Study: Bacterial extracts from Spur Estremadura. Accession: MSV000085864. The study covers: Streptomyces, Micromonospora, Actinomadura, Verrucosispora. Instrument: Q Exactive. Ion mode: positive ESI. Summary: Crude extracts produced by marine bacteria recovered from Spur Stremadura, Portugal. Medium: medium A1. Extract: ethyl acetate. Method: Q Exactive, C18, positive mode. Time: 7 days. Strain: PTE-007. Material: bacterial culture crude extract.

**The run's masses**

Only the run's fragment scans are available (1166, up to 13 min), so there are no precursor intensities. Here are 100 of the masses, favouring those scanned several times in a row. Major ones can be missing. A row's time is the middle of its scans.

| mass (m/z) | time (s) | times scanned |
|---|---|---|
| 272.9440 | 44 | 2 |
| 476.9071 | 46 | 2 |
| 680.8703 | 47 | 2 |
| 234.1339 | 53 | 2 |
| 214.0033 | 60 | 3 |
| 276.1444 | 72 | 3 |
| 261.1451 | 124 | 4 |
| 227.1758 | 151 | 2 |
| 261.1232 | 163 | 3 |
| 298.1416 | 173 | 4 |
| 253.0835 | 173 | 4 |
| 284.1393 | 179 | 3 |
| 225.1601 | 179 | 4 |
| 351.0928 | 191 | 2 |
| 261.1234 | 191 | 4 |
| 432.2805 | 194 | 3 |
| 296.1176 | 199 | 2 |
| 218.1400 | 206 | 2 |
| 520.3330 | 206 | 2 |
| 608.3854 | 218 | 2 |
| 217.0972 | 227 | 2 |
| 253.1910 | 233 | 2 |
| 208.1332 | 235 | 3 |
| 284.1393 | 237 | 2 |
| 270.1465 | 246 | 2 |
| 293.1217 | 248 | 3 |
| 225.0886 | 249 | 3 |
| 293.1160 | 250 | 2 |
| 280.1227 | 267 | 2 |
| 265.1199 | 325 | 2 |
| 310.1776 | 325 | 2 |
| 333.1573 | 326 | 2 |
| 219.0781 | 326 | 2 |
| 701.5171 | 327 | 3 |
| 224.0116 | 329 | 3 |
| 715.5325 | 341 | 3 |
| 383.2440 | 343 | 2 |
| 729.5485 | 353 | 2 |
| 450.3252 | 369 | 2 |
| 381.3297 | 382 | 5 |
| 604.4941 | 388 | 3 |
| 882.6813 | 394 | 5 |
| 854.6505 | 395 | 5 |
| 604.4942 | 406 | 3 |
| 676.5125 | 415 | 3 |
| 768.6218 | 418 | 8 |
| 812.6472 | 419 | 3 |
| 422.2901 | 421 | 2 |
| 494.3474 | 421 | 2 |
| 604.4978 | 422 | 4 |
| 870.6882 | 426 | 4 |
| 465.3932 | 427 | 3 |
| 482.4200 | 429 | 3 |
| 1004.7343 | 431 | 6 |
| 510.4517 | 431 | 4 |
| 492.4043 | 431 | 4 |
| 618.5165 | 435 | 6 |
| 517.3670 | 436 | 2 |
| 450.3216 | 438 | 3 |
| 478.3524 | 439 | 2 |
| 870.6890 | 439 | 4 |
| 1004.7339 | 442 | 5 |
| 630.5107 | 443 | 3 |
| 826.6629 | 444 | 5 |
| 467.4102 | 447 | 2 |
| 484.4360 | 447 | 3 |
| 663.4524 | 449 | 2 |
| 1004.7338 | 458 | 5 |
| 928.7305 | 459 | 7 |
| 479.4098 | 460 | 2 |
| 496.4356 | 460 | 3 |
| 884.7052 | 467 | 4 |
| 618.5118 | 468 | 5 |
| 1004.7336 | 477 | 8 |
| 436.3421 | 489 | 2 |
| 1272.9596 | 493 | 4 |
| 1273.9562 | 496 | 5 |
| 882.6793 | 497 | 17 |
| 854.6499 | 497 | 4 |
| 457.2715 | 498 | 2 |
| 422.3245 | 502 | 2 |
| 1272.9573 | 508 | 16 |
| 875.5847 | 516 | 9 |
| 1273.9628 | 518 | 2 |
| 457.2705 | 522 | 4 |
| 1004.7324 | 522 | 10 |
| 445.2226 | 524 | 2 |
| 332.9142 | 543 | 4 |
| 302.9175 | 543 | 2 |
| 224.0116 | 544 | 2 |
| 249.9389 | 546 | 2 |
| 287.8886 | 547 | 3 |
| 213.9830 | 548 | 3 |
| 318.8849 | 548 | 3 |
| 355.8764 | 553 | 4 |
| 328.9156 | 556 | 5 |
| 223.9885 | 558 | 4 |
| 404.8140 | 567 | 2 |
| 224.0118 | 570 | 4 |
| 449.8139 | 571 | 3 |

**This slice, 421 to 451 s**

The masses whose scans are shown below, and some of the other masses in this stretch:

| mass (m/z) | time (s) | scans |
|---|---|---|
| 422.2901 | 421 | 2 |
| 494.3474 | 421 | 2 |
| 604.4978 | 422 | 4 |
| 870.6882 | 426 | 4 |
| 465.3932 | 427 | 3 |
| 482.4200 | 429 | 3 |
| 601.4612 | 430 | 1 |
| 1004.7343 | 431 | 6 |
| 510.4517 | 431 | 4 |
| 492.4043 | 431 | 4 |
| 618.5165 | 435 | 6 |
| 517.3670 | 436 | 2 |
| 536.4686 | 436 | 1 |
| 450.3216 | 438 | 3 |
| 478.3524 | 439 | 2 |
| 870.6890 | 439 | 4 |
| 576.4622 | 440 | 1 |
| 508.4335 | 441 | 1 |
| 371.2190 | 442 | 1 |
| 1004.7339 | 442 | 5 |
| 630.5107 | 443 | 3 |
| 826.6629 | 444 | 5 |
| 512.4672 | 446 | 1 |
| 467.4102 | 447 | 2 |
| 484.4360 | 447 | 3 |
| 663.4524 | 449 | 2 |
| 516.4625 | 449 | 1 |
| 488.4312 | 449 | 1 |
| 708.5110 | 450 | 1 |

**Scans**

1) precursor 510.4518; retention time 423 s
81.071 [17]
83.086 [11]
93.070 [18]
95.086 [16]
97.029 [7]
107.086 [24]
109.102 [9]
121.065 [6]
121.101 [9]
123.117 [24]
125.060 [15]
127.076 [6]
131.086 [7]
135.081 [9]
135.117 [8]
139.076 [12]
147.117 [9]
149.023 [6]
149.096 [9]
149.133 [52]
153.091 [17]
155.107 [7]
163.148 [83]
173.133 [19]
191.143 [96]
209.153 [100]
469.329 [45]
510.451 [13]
Likely formula C31H56O4 ([M+NH4]+, ion C31H60NO4+).
Peak assignments: 510.451 C31H60NO4+ precursor; 209.153 C13H21O2+; 191.143 C13H19O+; 173.133 C13H17+; 163.148 C12H19+; 155.107 C9H15O2+; 153.091 C9H13O2+; 149.133 C11H17+; 149.096 C10H13O+; 147.117 C11H15+; 139.076 C8H11O2+; 135.117 C10H15+; 135.081 C9H11O+; 131.086 C10H11+; 127.076 C7H11O2+; 125.060 C7H9O2+; 123.117 C9H15+; 121.101 C9H13+; 121.065 C8H9O+; 109.102 C8H13+; 107.086 C8H11+; 97.029 C5H5O2+; 95.086 C7H11+; 93.070 C7H9+; 83.086 C6H11+; 81.071 C6H9+

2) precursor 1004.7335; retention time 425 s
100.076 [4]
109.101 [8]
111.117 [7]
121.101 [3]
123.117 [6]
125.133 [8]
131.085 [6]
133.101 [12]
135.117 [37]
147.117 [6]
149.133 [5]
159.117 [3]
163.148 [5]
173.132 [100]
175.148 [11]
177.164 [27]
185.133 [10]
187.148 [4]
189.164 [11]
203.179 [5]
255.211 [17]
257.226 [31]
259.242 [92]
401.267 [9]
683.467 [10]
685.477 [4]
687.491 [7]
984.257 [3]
Tentative composition C65H98NO7+.
Peak assignments: 683.467 C45H63O5+; 401.267 C25H37O4+; 259.242 C19H31+; 257.226 C19H29+; 255.211 C19H27+; 203.179 C15H23+; 189.164 C14H21+; 185.133 C14H17+; 177.164 C13H21+; 175.148 C13H19+; 173.132 C13H17+; 163.148 C12H19+; 149.133 C11H17+; 147.117 C11H15+; 135.117 C10H15+; 133.101 C10H13+; 131.085 C10H11+; 125.133 C9H17+; 123.117 C9H15+; 111.117 C8H15+; 109.101 C8H13+

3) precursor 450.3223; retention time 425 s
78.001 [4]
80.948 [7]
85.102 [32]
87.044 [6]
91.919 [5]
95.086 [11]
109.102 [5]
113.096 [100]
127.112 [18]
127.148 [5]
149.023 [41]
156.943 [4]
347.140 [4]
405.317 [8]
Likely formula C26H40O5 ([M+NH4]+, ion C26H44NO5+). Class: Benzene and substituted derivatives.
Peak assignments: 149.023 C8H5O3+; 127.148 C9H19+; 127.112 C8H15O+; 113.096 C7H13O+; 109.102 C8H13+; 95.086 C7H11+; 87.044 C4H7O2+; 85.102 C6H13+

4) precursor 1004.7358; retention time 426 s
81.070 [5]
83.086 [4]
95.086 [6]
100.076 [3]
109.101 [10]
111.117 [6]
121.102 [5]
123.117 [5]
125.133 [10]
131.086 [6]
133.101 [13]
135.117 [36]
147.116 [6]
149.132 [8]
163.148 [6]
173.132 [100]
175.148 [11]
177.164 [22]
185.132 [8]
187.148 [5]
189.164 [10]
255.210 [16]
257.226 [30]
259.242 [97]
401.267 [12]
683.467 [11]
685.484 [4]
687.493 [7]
Tentative composition C65H98NO7+.
Peak assignments: 683.467 C45H63O5+; 401.267 C25H37O4+; 259.242 C19H31+; 257.226 C19H29+; 255.210 C19H27+; 189.164 C14H21+; 187.148 C14H19+; 185.132 C14H17+; 177.164 C13H21+; 175.148 C13H19+; 173.132 C13H17+; 163.148 C12H19+; 149.132 C11H17+; 147.116 C11H15+; 135.117 C10H15+; 133.101 C10H13+; 131.086 C10H11+; 125.133 C9H17+; 123.117 C9H15+; 121.102 C9H13+; 111.117 C8H15+; 109.101 C8H13+; 95.086 C7H11+; 83.086 C6H11+; 81.070 C6H9+

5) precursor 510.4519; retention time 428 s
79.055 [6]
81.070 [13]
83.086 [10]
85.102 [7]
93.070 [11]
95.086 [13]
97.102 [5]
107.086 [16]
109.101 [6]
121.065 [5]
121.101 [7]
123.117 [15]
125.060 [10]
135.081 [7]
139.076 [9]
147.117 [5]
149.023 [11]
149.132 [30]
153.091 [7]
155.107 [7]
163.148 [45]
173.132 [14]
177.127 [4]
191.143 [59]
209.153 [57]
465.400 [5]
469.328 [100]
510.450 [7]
Likely formula C31H56O4 ([M+NH4]+, ion C31H60NO4+).
Peak assignments: 510.450 C31H60NO4+ precursor; 209.153 C13H21O2+; 191.143 C13H19O+; 177.127 C12H17O+; 173.132 C13H17+; 163.148 C12H19+; 155.107 C9H15O2+; 153.091 C9H13O2+; 149.132 C11H17+; 147.117 C11H15+; 139.076 C8H11O2+; 135.081 C9H11O+; 125.060 C7H9O2+; 123.117 C9H15+; 121.101 C9H13+; 121.065 C8H9O+; 109.101 C8H13+; 107.086 C8H11+; 97.102 C7H13+; 95.086 C7H11+; 93.070 C7H9+; 85.102 C6H13+; 83.086 C6H11+; 81.070 C6H9+; 79.055 C6H7+

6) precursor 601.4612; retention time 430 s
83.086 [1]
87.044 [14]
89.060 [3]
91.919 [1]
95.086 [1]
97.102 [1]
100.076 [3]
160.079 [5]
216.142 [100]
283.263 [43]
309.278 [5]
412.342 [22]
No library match. Candidate ion formulas, none certain: C33H65N2O5S+, score 0.10. Low-mass fragments fit 87.044 C4H7O2+.

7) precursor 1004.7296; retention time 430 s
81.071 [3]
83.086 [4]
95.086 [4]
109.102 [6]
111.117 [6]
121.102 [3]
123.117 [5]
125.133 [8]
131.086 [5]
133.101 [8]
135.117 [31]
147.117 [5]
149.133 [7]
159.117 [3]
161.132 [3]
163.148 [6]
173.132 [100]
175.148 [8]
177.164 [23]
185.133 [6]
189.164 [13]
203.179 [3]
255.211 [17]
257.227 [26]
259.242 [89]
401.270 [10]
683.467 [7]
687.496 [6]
Tentative composition C65H98NO7+.
Peak assignments: 687.496 C45H67O5+; 683.467 C45H63O5+; 401.270 C25H37O4+; 259.242 C19H31+; 257.227 C19H29+; 255.211 C19H27+; 189.164 C14H21+; 185.133 C14H17+; 177.164 C13H21+; 175.148 C13H19+; 173.132 C13H17+; 163.148 C12H19+; 149.133 C11H17+; 147.117 C11H15+; 135.117 C10H15+; 133.101 C10H13+; 131.086 C10H11+; 125.133 C9H17+; 123.117 C9H15+; 111.117 C8H15+; 109.102 C8H13+

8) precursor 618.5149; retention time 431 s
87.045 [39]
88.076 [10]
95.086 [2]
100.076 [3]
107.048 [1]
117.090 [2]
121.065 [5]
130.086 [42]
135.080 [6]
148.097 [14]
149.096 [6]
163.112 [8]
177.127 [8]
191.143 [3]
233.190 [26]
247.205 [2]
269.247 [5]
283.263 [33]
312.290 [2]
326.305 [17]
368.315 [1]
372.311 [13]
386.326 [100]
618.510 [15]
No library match. Formula: undetermined. Low-mass fragments fit 148.097 C6H14NO3+, 88.076 C4H10NO+, 87.045 C4H7O2+.

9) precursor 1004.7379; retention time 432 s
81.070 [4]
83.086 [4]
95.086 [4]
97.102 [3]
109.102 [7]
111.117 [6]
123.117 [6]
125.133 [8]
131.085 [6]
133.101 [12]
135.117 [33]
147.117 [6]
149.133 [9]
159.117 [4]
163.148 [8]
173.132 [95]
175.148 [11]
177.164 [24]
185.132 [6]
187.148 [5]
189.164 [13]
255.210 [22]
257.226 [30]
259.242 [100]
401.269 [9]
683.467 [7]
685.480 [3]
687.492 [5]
Tentative composition C65H98NO7+.
Peak assignments: 683.467 C45H63O5+; 401.269 C25H37O4+; 259.242 C19H31+; 257.226 C19H29+; 255.210 C19H27+; 189.164 C14H21+; 187.148 C14H19+; 185.132 C14H17+; 177.164 C13H21+; 175.148 C13H19+; 173.132 C13H17+; 163.148 C12H19+; 159.117 C12H15+; 149.133 C11H17+; 147.117 C11H15+; 135.117 C10H15+; 133.101 C10H13+; 131.085 C10H11+; 125.133 C9H17+; 123.117 C9H15+; 111.117 C8H15+; 109.102 C8H13+; 95.086 C7H11+; 83.086 C6H11+

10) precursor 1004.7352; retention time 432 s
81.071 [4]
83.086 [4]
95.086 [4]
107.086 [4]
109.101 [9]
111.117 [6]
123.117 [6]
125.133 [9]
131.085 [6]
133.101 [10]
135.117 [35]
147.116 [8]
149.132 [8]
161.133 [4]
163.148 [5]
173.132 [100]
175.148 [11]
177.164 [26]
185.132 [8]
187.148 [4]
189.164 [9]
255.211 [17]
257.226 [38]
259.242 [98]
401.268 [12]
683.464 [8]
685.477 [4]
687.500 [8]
Tentative composition C65H98NO7+.
Peak assignments: 687.500 C45H67O5+; 683.464 C45H63O5+; 401.268 C25H37O4+; 259.242 C19H31+; 257.226 C19H29+; 255.211 C19H27+; 189.164 C14H21+; 185.132 C14H17+; 177.164 C13H21+; 175.148 C13H19+; 173.132 C13H17+; 163.148 C12H19+; 149.132 C11H17+; 147.116 C11H15+; 135.117 C10H15+; 133.101 C10H13+; 131.085 C10H11+; 125.133 C9H17+; 123.117 C9H15+; 111.117 C8H15+; 109.101 C8H13+; 95.086 C7H11+; 81.071 C6H9+

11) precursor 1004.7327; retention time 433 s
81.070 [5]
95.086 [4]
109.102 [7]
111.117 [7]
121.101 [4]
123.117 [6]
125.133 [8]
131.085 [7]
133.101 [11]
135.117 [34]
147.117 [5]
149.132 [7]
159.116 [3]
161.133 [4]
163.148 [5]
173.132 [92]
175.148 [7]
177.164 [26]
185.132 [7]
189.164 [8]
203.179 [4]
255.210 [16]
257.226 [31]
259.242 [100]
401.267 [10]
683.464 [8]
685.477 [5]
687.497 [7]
Tentative composition C65H98NO7+.
Peak assignments: 687.497 C45H67O5+; 683.464 C45H63O5+; 401.267 C25H37O4+; 259.242 C19H31+; 257.226 C19H29+; 255.210 C19H27+; 203.179 C15H23+; 189.164 C14H21+; 185.132 C14H17+; 177.164 C13H21+; 175.148 C13H19+; 173.132 C13H17+; 163.148 C12H19+; 149.132 C11H17+; 147.117 C11H15+; 135.117 C10H15+; 133.101 C10H13+; 131.085 C10H11+; 125.133 C9H17+; 123.117 C9H15+; 111.117 C8H15+; 109.102 C8H13+; 81.070 C6H9+

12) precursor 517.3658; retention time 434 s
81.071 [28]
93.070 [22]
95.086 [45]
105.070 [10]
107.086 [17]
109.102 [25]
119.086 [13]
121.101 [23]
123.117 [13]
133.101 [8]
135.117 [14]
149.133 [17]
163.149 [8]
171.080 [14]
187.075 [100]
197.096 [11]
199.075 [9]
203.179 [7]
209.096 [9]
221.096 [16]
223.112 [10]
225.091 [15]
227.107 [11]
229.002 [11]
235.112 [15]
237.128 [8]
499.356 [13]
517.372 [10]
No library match. Candidate ion formulas, none certain: C35H49O3+, score 0.52; C30H49N2O5+, score 0.42. If C35H49O3+: assigned product ions: 499.356 C35H47O2+, 237.128 C17H17O+, 235.112 C17H15O+, 227.107 C15H15O2+, 225.091 C15H13O2+, 223.112 C16H15O+, 221.096 C16H13O+, 209.096 C15H13O+, 203.179 C15H23+, 199.075 C13H11O2+, 197.096 C14H13O+, 187.075 C12H11O2+, 171.080 C12H11O+, 163.149 C12H19+, 149.133 C11H17+, 135.117 C10H15+, 133.101 C10H13+, 123.117 C9H15+, 121.101 C9H13+, 119.086 C9H11+, 109.102 C8H13+, 107.086 C8H11+, 105.070 C8H9+, 95.086 C7H11+, 93.070 C7H9+, 81.071 C6H9+. Precursor loses H2O to 499.356.

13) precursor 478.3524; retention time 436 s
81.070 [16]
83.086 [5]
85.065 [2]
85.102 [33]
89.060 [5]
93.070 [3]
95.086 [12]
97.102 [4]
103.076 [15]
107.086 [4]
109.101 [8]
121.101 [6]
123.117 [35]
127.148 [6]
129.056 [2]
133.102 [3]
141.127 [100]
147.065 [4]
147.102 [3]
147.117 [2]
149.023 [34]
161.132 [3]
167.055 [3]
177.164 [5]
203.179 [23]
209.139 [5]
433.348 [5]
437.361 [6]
Tentative composition C28H48NO5+.
Peak assignments: 209.139 C9H21O5+; 203.179 C15H23+; 177.164 C13H21+; 149.023 C8H5O3+; 141.127 C9H17O+; 127.148 C9H19+; 123.117 C9H15+; 121.101 C9H13+; 109.101 C8H13+; 103.076 C5H11O2+; 95.086 C7H11+; 85.102 C6H13+; 83.086 C6H11+; 81.070 C6H9+

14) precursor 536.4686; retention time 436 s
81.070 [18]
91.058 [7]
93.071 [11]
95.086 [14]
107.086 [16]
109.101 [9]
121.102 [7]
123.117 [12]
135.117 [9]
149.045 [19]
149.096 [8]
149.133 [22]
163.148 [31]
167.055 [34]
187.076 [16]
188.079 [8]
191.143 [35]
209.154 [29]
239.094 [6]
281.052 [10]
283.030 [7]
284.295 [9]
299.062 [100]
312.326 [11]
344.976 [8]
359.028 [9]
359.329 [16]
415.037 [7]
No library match. Formula: undetermined. Low-mass fragments fit 149.133 C11H17+, 135.117 C10H15+, 123.117 C9H15+, 121.102 C9H13+, 109.101 C8H13+, 107.086 C8H11+, 95.086 C7H11+, 93.071 C7H9+, 81.070 C6H9+.

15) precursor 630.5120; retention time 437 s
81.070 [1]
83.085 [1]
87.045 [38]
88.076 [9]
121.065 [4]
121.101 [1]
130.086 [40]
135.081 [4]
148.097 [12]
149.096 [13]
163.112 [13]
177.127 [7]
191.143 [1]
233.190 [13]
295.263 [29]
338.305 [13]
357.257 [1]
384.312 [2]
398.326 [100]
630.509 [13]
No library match. Candidate ion formulas, none certain: C39H68NO5+, score 0.42. Low-mass fragments fit 148.097 C6H14NO3+, 88.076 C4H10NO+, 87.045 C4H7O2+.

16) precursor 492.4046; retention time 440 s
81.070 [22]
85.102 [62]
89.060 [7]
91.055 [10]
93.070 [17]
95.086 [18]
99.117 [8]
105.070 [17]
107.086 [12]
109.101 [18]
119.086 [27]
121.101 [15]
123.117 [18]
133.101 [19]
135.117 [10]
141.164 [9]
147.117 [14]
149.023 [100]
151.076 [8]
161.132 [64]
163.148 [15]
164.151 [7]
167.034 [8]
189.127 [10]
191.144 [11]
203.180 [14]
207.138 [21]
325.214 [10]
Tentative composition C30H54NO4+. A better scan would help confirm this.
Peak assignments: 207.138 C13H19O2+; 203.180 C15H23+; 191.144 C13H19O+; 189.127 C13H17O+; 167.034 C8H7O4+; 163.148 C12H19+; 161.132 C12H17+; 151.076 C9H11O2+; 149.023 C8H5O3+; 147.117 C11H15+; 141.164 C10H21+; 135.117 C10H15+; 133.101 C10H13+; 123.117 C9H15+; 121.101 C9H13+; 119.086 C9H11+; 109.101 C8H13+; 107.086 C8H11+; 105.070 C8H9+; 99.117 C7H15+; 95.086 C7H11+; 93.070 C7H9+; 91.055 C7H7+; 85.102 C6H13+; 81.070 C6H9+
Structure candidates for C30H50O4 [M+NH4]+, most likely first: Diundecyl phthalate, CCCCCCCCCCCOC(=O)c1ccccc1C(=O)OCCCCCCCCCCC, p=14%; bis(9-methyldecyl) benzene-1,2-dicarboxylate, CC(C)CCCCCCCCOC(=O)c1ccccc1C(=O)OCCCCCCCCC(C)C, p=4%; none of these, p=82%

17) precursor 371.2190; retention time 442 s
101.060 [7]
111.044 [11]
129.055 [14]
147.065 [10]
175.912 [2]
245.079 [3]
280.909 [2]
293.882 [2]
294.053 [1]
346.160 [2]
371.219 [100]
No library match. Candidate ion formulas, none certain: C16H36O7P+, score 0.26; C18H31N2O6+, score 0.20.

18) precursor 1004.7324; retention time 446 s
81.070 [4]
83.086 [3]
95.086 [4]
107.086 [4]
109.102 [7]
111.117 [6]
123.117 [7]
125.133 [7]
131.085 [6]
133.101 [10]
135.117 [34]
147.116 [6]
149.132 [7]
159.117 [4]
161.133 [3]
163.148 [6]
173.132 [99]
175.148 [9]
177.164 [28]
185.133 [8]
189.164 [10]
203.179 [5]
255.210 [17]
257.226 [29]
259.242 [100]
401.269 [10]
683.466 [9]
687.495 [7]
Tentative composition C65H98NO7+.
Peak assignments: 687.495 C45H67O5+; 683.466 C45H63O5+; 401.269 C25H37O4+; 259.242 C19H31+; 257.226 C19H29+; 255.210 C19H27+; 203.179 C15H23+; 189.164 C14H21+; 185.133 C14H17+; 177.164 C13H21+; 175.148 C13H19+; 173.132 C13H17+; 163.148 C12H19+; 149.132 C11H17+; 147.116 C11H15+; 135.117 C10H15+; 133.101 C10H13+; 131.085 C10H11+; 125.133 C9H17+; 123.117 C9H15+; 111.117 C8H15+; 109.102 C8H13+; 81.070 C6H9+

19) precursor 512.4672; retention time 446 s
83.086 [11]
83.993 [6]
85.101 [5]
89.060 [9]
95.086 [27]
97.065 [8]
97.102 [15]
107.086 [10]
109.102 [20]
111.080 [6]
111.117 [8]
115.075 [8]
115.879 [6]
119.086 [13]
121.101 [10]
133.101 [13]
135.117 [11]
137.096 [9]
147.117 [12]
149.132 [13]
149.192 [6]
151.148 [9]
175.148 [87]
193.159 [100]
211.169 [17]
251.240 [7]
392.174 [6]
Tentative composition C31H62NO4+.
Peak assignments: 251.240 C17H31O+; 211.169 C13H23O2+; 193.159 C13H21O+; 175.148 C13H19+; 151.148 C11H19+; 149.132 C11H17+; 147.117 C11H15+; 137.096 C9H13O+; 135.117 C10H15+; 133.101 C10H13+; 121.101 C9H13+; 119.086 C9H11+; 115.075 C6H11O2+; 111.117 C8H15+; 111.080 C7H11O+; 109.102 C8H13+; 107.086 C8H11+; 97.102 C7H13+; 97.065 C6H9O+; 95.086 C7H11+; 85.101 C6H13+; 83.086 C6H11+

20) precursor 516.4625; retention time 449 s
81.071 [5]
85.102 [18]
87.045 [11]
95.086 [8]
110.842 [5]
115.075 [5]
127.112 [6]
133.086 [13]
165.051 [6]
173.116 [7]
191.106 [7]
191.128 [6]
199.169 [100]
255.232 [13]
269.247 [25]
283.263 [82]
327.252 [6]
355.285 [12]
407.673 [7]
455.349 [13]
Tentative composition C30H62NO5+.
Peak assignments: 283.263 C18H35O2+; 269.247 C17H33O2+; 255.232 C16H31O2+; 199.169 C12H23O2+; 191.128 C9H19O4+; 191.106 C12H15O2+; 173.116 C9H17O3+; 127.112 C8H15O+; 115.075 C6H11O2+; 95.086 C7H11+; 87.045 C4H7O2+; 85.102 C6H13+; 81.071 C6H9+

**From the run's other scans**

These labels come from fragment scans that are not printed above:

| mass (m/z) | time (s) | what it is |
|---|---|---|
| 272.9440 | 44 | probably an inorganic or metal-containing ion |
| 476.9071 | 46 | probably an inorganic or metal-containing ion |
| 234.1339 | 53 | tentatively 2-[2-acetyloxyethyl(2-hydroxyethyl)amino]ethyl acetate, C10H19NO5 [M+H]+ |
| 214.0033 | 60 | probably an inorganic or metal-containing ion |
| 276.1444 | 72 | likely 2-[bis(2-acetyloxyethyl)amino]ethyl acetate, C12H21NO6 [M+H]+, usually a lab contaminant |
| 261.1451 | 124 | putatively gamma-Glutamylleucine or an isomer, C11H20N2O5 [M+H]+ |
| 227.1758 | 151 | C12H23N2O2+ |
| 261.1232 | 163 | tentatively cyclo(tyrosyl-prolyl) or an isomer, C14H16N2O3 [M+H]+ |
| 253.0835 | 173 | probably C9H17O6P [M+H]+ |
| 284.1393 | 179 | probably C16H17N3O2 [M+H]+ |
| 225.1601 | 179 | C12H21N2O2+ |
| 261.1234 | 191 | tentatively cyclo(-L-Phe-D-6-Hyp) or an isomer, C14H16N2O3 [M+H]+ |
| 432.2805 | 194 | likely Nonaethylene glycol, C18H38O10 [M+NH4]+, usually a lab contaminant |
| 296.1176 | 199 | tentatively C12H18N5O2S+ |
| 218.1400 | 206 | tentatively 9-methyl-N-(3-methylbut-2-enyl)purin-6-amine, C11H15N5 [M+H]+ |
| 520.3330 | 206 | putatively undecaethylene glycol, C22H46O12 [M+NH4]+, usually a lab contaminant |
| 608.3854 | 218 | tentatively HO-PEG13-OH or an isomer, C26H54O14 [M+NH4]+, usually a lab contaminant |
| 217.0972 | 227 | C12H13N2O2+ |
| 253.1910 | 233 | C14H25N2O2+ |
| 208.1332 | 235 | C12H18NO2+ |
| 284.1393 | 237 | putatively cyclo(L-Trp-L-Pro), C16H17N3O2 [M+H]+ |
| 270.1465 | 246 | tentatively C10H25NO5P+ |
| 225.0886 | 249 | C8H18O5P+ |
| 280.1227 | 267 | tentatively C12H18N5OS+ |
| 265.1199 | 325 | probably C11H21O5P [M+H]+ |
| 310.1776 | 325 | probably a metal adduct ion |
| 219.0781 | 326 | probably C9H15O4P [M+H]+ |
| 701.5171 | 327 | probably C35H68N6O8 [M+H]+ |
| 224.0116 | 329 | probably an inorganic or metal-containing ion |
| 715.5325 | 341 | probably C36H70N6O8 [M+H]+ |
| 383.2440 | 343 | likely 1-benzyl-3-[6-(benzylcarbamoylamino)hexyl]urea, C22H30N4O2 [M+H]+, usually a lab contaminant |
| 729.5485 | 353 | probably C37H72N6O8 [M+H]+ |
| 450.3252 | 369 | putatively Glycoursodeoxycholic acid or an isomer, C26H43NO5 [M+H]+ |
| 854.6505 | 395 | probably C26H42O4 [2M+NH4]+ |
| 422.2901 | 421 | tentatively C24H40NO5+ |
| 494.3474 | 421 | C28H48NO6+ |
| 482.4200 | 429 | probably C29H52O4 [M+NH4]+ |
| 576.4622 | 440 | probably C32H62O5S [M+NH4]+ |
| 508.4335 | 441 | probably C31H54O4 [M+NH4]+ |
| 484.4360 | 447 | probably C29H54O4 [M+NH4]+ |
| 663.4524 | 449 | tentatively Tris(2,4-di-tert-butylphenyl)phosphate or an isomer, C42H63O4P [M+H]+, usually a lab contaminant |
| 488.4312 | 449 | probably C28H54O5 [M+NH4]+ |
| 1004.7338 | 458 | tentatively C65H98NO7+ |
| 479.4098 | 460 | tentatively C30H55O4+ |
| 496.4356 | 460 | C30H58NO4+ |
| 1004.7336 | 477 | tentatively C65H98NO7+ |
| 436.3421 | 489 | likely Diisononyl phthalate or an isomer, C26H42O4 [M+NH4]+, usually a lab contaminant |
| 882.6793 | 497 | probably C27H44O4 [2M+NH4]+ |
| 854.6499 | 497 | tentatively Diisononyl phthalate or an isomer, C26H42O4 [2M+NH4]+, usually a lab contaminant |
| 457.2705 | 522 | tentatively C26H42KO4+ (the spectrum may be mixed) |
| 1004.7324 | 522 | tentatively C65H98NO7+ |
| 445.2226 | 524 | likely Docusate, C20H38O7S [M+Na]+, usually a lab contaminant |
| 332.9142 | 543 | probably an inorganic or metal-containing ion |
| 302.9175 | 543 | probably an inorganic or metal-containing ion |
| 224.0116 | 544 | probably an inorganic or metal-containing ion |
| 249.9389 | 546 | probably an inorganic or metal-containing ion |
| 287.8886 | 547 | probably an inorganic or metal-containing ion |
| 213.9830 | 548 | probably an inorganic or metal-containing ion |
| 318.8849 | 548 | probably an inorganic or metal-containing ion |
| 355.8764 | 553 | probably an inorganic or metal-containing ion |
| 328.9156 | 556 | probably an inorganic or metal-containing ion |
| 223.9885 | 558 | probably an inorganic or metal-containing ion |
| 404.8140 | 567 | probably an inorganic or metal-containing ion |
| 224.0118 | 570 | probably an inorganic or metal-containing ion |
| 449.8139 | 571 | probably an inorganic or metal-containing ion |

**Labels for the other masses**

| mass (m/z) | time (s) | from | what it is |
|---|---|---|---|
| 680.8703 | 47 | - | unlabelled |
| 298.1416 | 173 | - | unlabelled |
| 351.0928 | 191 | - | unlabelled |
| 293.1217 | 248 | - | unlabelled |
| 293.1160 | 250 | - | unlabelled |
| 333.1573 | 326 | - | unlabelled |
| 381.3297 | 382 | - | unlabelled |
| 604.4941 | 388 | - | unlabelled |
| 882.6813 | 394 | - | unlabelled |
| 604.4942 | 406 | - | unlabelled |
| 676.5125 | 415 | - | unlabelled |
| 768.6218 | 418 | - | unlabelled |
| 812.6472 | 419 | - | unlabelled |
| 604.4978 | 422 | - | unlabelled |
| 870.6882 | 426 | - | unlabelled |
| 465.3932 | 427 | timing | probably [M+H]+ of the molecule that gives 482.4200 (C29H52O4) |
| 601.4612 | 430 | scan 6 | unlabelled |
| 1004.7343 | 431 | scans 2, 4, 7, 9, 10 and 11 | tentatively C65H98NO7+ |
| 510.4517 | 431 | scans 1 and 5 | probably C31H56O4 [M+NH4]+ |
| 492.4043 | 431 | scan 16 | tentatively C30H54NO4+ |
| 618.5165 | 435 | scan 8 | unlabelled |
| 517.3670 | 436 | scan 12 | unlabelled |
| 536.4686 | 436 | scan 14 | unlabelled |
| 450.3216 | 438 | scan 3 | probably C26H40O5 [M+NH4]+ |
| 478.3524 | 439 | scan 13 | tentatively C28H48NO5+ |
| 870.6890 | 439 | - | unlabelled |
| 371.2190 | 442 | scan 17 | unlabelled |
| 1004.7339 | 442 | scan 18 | tentatively C65H98NO7+ |
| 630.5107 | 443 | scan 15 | unlabelled |
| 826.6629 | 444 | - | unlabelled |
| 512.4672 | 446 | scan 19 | tentatively C31H62NO4+ |
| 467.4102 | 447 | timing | probably [M+H]+ of the molecule that gives 484.4360 (C29H54O4) |
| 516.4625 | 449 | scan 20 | tentatively C30H62NO5+ |
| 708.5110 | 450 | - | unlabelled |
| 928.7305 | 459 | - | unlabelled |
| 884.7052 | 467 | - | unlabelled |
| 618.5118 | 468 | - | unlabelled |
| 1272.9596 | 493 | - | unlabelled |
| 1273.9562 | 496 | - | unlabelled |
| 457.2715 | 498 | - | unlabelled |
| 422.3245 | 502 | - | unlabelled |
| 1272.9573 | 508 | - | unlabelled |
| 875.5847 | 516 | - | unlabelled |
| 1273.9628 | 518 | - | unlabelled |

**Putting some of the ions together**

- At 429 s, 2 masses probably come from one molecule, C29H52O4: 482.4200 [M+NH4]+ and 465.3932 [M+H]+.
- At 447 s, 2 masses probably come from one molecule, C29H54O4: 484.4360 [M+NH4]+ and 467.4102 [M+H]+.